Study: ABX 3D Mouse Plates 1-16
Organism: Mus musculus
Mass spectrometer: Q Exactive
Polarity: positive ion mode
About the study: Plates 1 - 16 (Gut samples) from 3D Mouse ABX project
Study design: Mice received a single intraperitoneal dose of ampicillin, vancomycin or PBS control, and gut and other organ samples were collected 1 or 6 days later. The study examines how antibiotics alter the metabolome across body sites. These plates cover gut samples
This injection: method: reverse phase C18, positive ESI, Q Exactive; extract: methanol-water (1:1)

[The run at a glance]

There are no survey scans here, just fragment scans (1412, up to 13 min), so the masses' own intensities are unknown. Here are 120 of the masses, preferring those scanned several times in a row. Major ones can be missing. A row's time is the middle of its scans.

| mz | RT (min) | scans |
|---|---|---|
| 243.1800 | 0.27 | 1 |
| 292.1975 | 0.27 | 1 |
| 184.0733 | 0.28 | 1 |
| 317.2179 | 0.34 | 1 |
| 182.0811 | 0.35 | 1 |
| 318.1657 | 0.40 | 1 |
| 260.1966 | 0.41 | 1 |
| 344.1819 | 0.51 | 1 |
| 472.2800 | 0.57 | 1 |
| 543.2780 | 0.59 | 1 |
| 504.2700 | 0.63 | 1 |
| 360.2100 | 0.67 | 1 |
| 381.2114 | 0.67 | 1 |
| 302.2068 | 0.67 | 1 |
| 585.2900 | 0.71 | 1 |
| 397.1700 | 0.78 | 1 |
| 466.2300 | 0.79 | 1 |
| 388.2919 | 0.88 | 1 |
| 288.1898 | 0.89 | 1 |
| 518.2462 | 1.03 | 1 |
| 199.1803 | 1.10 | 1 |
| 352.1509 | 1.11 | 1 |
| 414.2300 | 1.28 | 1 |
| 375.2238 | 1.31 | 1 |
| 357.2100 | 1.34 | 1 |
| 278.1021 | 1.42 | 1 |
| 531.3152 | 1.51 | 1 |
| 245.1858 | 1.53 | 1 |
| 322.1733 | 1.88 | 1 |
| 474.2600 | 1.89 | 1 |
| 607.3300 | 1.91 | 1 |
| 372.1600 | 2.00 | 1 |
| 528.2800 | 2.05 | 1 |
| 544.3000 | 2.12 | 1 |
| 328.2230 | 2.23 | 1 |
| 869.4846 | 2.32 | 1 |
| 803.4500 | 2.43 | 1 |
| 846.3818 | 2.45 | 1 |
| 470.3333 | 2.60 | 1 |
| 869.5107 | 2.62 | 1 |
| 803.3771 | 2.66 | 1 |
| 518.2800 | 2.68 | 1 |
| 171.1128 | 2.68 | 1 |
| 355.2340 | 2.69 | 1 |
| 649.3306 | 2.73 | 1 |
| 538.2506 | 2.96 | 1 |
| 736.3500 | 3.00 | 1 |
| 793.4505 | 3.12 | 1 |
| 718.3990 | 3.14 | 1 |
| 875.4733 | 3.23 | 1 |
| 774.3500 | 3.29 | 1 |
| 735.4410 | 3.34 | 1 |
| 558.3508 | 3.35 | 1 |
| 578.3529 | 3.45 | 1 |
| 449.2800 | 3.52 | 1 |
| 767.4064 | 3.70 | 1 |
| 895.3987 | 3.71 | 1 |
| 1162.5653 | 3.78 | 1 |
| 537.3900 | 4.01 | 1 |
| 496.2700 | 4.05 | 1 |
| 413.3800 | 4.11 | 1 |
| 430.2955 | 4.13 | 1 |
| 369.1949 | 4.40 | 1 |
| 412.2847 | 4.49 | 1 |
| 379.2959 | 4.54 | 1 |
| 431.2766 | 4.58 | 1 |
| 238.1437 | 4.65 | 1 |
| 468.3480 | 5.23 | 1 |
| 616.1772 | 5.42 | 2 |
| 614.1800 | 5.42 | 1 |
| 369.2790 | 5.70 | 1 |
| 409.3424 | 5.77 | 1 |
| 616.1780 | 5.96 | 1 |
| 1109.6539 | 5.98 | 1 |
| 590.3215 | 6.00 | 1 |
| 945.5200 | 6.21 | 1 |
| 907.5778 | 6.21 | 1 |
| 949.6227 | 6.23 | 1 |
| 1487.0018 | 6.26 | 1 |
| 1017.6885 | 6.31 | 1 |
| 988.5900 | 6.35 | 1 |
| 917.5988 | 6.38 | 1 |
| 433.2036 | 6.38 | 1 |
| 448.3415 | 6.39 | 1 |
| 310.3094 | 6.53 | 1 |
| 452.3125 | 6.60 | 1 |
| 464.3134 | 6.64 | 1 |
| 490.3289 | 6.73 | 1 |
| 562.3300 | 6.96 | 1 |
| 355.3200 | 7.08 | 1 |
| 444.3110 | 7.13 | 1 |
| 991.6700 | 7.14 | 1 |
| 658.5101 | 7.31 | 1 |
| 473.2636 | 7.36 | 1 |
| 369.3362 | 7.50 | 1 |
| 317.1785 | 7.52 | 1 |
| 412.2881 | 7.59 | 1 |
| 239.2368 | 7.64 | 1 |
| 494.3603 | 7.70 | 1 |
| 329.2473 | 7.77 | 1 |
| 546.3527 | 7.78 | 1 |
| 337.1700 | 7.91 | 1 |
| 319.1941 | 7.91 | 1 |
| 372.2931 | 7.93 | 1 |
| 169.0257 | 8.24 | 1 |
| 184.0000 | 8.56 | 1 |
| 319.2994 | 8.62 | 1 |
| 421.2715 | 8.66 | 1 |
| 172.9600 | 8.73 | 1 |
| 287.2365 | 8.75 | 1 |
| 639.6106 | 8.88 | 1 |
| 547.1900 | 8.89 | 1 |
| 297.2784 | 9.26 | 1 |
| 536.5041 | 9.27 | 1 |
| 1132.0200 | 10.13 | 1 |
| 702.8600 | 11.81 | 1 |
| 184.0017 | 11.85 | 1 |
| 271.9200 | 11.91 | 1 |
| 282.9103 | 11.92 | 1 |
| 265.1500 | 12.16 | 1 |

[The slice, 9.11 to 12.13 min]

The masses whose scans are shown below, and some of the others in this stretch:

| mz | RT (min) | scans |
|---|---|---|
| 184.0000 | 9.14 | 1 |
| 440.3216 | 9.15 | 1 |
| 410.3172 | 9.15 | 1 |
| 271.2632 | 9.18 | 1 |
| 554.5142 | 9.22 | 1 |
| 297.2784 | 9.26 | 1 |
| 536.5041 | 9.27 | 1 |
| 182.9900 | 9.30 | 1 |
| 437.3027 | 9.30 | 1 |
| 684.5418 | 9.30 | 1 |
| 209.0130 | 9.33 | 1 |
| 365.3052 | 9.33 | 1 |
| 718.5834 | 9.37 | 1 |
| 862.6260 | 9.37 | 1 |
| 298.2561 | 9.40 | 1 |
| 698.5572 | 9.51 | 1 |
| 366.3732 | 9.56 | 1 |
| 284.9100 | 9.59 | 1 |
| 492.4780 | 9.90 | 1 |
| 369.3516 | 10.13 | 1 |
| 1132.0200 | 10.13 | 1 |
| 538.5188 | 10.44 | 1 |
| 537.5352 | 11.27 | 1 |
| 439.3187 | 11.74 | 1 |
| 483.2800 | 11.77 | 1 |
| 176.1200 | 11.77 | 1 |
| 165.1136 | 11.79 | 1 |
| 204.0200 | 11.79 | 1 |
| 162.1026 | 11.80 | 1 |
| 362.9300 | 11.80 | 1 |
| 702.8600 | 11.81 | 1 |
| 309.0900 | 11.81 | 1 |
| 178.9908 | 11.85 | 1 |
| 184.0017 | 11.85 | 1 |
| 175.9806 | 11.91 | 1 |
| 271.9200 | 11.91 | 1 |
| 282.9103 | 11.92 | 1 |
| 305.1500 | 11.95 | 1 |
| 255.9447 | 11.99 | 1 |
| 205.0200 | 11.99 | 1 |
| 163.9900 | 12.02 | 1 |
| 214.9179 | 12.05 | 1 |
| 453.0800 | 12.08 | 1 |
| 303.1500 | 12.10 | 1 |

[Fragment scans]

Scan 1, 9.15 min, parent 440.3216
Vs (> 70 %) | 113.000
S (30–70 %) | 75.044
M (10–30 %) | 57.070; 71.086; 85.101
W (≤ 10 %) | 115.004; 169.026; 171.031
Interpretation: By mass alone: 85.101 C6H13+, 75.044 C3H7O2+, 71.086 C5H11+, 57.070 C4H9+. Formula: undetermined. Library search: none.

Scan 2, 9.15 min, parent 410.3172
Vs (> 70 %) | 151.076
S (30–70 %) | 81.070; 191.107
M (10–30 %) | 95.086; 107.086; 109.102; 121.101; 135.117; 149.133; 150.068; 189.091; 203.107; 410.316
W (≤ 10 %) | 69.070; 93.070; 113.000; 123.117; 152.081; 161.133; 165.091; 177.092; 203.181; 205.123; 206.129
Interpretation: Formula only (level 4): ion C28H42O2+; adduct uncertain.
Annotated peaks: 69.070 C5H9+; 81.070 C6H9+; 93.070 C7H9+; 95.086 C7H11+; 107.086 C8H11+; 109.102 C8H13+; 121.101 C9H13+; 123.117 C9H15+; 135.117 C10H15+; 149.133 C11H17+; 150.068 C9H10O2+•; 151.076 C9H11O2+; 161.133 C12H17+; 165.091 C10H13O2+; 177.092 C11H13O2+; 189.091 C12H13O2+; 191.107 C12H15O2+; 203.107 C13H15O2+; 205.123 C13H17O2+; 410.316 C28H42O2+ precursor

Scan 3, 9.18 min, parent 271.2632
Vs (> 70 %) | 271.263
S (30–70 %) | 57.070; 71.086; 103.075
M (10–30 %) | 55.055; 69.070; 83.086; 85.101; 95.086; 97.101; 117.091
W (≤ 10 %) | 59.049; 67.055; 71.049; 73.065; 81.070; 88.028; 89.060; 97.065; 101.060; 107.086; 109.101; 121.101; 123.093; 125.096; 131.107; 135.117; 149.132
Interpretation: Ion C17H35O2+, likely [M+H]+ of C17H34O2; structure open. Likely class: Fatty Acyls.
Chance of each structure for C17H34O2 [M+H]+: Methyl hexadecanoate, CCCCCCCCCCCCCCCC(=O)OC (0.38); none of these (0.62)
Annotated peaks: 55.055 C4H7+; 57.070 C4H9+; 59.049 C3H7O+; 67.055 C5H7+; 69.070 C5H9+; 71.049 C4H7O+; 71.086 C5H11+; 73.065 C4H9O+; 81.070 C6H9+; 83.086 C6H11+; 85.101 C6H13+; 95.086 C7H11+; 97.065 C6H9O+; 97.101 C7H13+; 101.060 C5H9O2+; 103.075 C5H11O2+; 107.086 C8H11+; 109.101 C8H13+; 117.091 C6H13O2+; 121.101 C9H13+; 125.096 C8H13O+; 131.107 C7H15O2+; 135.117 C10H15+; 149.132 C11H17+; 271.263 C17H35O2+ precursor

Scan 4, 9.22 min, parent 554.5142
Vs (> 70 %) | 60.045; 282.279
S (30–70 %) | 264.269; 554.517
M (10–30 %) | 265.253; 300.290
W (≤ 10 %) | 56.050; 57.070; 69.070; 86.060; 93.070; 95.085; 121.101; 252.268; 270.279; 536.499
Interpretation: The ion is C34H68NO4+.
Annotated peaks: 56.050 C3H6N+; 57.070 C4H9+; 60.045 C2H6NO+; 69.070 C5H9+; 86.060 C4H8NO+; 93.070 C7H9+; 95.085 C7H11+; 121.101 C9H13+; 252.268 C17H34N+; 264.269 C18H34N+; 265.253 C18H33O+; 270.279 C17H36NO+; 282.279 C18H36NO+; 300.290 C18H38NO2+; 554.517 C34H68NO4+ precursor

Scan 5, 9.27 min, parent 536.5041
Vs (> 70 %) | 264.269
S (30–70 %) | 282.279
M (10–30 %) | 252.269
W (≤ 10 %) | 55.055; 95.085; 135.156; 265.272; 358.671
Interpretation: The fragments point to ceramide: Cer 18:1;O2/16:1, C34H65NO3, [M+H]+.
Annotated peaks: 55.055 C4H7+; 95.085 C7H11+; 252.269 C17H34N+; 264.269 C18H34N+; 282.279 C18H36NO+

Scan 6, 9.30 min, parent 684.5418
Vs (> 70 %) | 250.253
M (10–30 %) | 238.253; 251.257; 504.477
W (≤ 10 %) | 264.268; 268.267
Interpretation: Ion C39H74NO8+, likely [M+H]+ of C39H73NO8; structure open. Likely class: Sphingolipids.
Annotated peaks: 238.253 C16H32N+; 250.253 C17H32N+; 264.268 C18H34N+; 504.477 C33H62NO2+

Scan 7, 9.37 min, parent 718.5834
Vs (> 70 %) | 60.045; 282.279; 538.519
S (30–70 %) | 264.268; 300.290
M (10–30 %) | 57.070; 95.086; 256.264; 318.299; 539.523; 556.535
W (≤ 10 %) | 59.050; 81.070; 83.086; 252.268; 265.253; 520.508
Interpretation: Ion C40H80NO9+, likely [M+H]+ of C40H79NO9; structure open. Likely class: Fatty Acyls.
Annotated peaks: 57.070 C4H9+; 59.050 C3H7O+; 60.045 C2H6NO+; 81.070 C6H9+; 83.086 C6H11+; 95.086 C7H11+; 252.268 C17H34N+; 256.264 C16H34NO+; 264.268 C18H34N+; 265.253 C18H33O+; 282.279 C18H36NO+; 300.290 C18H38NO2+; 520.508 C34H66NO2+; 538.519 C34H68NO3+

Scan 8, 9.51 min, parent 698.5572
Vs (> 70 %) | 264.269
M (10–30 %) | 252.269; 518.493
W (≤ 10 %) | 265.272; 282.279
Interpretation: hexosylceramide; HexCer 18:1;O2/16:1; C40H75NO8; [M+H]+. Double-bond positions are not determined.
Annotated peaks: 252.269 C17H34N+; 264.269 C18H34N+; 282.279 C18H36NO+; 518.493 C34H64NO2+

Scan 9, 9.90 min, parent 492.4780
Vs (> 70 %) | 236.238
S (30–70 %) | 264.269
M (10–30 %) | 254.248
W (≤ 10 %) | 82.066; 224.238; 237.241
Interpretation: [M+H-H2O]+ of Cer 32:1;O2, C32H63NO3 (rule-based lipid annotation).
Annotated peaks: 82.066 C5H8N+; 224.238 C15H30N+; 236.238 C16H30N+; 254.248 C16H32NO+; 264.269 C18H34N+

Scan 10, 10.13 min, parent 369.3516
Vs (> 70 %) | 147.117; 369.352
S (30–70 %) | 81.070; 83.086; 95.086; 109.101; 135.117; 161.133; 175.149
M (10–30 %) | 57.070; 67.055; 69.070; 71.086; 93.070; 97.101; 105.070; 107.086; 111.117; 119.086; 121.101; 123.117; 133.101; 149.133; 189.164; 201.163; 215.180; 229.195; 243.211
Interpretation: The ion is C27H45+.
Annotated peaks: 57.070 C4H9+; 67.055 C5H7+; 69.070 C5H9+; 71.086 C5H11+; 81.070 C6H9+; 83.086 C6H11+; 93.070 C7H9+; 95.086 C7H11+; 97.101 C7H13+; 105.070 C8H9+; 107.086 C8H11+; 109.101 C8H13+; 111.117 C8H15+; 119.086 C9H11+; 121.101 C9H13+; 123.117 C9H15+; 133.101 C10H13+; 135.117 C10H15+; 147.117 C11H15+; 149.133 C11H17+; 161.133 C12H17+; 175.149 C13H19+; 189.164 C14H21+; 201.163 C15H21+; 215.180 C16H23+; 229.195 C17H25+; 243.211 C18H27+; 369.352 C27H45+ precursor

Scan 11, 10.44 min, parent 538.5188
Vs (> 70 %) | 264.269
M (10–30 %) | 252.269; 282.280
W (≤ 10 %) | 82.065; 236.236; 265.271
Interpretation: [M+H]+ of Cer 18:1;O2/16:0, C34H67NO3 (rule-based lipid annotation). Double-bond positions are not determined.
Annotated peaks: 82.065 C5H8N+; 252.269 C17H34N+; 264.269 C18H34N+; 282.280 C18H36NO+

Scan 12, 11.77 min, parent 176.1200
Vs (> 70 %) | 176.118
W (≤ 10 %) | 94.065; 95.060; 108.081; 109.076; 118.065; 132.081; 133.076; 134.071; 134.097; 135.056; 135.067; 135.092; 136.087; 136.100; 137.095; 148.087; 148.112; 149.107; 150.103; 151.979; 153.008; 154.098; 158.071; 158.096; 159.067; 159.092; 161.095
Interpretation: The ion is C10H14N3+.
Annotated peaks: 94.065 C6H8N+ (loss of C4H6N2); 95.060 C5H7N2+ (loss of C5H7N); 108.081 C7H10N+ (loss of C3H4N2); 109.076 C6H9N2+ (loss of C4H5N); 118.065 C8H8N+ (loss of C2H6N2); 132.081 C9H10N+ (loss of CH4N2); 133.076 C8H9N2+ (loss of C2H5N); 134.071 C7H8N3+ (loss of C3H6); 134.097 C9H12N+ (loss of CH2N2); 135.092 C8H11N2+ (loss of C2H3N); 136.087 C7H10N3+ (loss of C3H4); 136.100 C8H12N2+•; 137.095 C7H11N3+•; 148.087 C8H10N3+ (loss of C2H4); 149.107 C9H13N2+ (loss of HCN); 150.103 C8H12N3+ (loss of C2H2); 159.092 C10H11N2+ (loss of NH3); 161.095 C9H11N3+•; 176.118 C10H14N3+ precursor

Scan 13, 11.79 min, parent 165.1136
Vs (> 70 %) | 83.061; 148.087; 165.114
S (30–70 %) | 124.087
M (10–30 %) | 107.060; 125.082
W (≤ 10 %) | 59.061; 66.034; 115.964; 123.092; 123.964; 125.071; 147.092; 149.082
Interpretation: The ion is C8H13N4+.
Annotated peaks: 59.061 C2H7N2+; 66.034 C4H4N+ (loss of C4H9N3); 83.061 C4H7N2+ (loss of C4H6N2); 107.060 C6H7N2+ (loss of C2H6N2); 123.092 C7H11N2+ (loss of CH2N2); 124.087 C6H10N3+ (loss of C2H3N); 125.082 C5H9N4+ (loss of C3H4); 148.087 C8H10N3+ (loss of NH3); 149.082 C7H9N4+ (loss of CH4); 165.114 C8H13N4+ precursor

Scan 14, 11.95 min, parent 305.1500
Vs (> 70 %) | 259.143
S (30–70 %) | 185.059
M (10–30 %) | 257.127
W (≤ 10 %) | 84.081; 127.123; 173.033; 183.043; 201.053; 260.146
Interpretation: By mass alone: 127.123 C7H15N2+, 84.081 C5H10N+. Formula: undetermined. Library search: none.

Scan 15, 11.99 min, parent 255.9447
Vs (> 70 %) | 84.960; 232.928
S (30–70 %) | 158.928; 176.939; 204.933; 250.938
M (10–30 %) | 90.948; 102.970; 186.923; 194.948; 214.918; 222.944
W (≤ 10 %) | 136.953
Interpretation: Reads as inorganic or metal-containing ion.

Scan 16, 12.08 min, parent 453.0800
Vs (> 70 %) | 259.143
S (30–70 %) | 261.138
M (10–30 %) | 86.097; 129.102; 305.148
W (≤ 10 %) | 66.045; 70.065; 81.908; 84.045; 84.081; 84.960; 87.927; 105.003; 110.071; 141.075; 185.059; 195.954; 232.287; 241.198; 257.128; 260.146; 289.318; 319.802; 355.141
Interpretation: By mass alone: 110.071 C5H8N3+, 86.097 C5H12N+, 84.081 C5H10N+, 70.065 C4H8N+. Commonly read as 86.097 (leucine or isoleucine immonium), though other structures fit. Formula: undetermined. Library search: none.

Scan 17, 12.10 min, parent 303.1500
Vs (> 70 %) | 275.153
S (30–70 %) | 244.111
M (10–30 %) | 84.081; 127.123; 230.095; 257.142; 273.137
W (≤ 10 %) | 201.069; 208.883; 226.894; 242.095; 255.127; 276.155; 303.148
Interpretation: By mass alone: 127.123 C7H15N2+, 84.081 C5H10N+. Formula: undetermined. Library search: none.

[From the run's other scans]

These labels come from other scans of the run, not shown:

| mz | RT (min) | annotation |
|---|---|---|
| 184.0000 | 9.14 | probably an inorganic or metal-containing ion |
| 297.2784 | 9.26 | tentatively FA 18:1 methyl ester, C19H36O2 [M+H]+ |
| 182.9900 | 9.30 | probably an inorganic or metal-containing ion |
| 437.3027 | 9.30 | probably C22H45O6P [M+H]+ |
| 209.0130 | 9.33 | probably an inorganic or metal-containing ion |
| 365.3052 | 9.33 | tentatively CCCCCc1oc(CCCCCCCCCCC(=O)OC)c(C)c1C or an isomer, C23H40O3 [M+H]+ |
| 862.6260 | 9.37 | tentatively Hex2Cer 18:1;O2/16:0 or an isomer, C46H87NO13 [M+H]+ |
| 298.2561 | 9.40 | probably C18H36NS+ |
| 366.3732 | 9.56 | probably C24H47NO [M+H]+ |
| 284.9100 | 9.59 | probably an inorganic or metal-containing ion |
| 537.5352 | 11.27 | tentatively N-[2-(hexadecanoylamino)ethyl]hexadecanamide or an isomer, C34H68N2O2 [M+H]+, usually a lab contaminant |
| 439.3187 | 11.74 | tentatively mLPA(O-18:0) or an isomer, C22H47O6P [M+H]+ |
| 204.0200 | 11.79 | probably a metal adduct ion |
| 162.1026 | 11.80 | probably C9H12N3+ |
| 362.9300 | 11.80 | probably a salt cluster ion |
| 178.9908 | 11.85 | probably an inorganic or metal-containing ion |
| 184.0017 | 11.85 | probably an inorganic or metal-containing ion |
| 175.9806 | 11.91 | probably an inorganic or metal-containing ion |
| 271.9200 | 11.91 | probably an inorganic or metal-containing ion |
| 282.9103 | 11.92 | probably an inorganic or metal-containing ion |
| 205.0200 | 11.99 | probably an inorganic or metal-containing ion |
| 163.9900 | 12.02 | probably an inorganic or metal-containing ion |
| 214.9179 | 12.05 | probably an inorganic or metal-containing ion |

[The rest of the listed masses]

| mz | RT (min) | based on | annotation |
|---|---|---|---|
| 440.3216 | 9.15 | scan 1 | no label |
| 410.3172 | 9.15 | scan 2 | C28H42O2+ |
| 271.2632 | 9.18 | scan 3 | probably C17H34O2 [M+H]+ |
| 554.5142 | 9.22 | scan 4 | C34H68NO4+ |
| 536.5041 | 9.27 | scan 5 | Cer 18:1;O2/16:1, C34H65NO3 [M+H]+ |
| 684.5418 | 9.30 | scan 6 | probably C39H73NO8 [M+H]+ |
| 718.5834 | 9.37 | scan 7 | probably C40H79NO9 [M+H]+ |
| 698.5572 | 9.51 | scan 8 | HexCer 18:1;O2/16:1, C40H75NO8 [M+H]+ |
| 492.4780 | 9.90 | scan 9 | Cer 32:1;O2, C32H63NO3 [M+H-H2O]+ |
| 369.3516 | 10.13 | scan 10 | C27H45+ |
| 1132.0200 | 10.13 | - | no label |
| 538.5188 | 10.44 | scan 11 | Cer 18:1;O2/16:0, C34H67NO3 [M+H]+ |
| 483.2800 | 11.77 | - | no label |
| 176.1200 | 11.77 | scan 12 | C10H14N3+ |
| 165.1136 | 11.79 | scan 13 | C8H13N4+ |
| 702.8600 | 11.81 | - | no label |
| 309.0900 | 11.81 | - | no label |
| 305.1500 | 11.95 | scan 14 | no label |
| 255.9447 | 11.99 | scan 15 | probably an inorganic or metal-containing ion |
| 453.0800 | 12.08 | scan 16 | no label |
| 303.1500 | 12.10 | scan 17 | no label |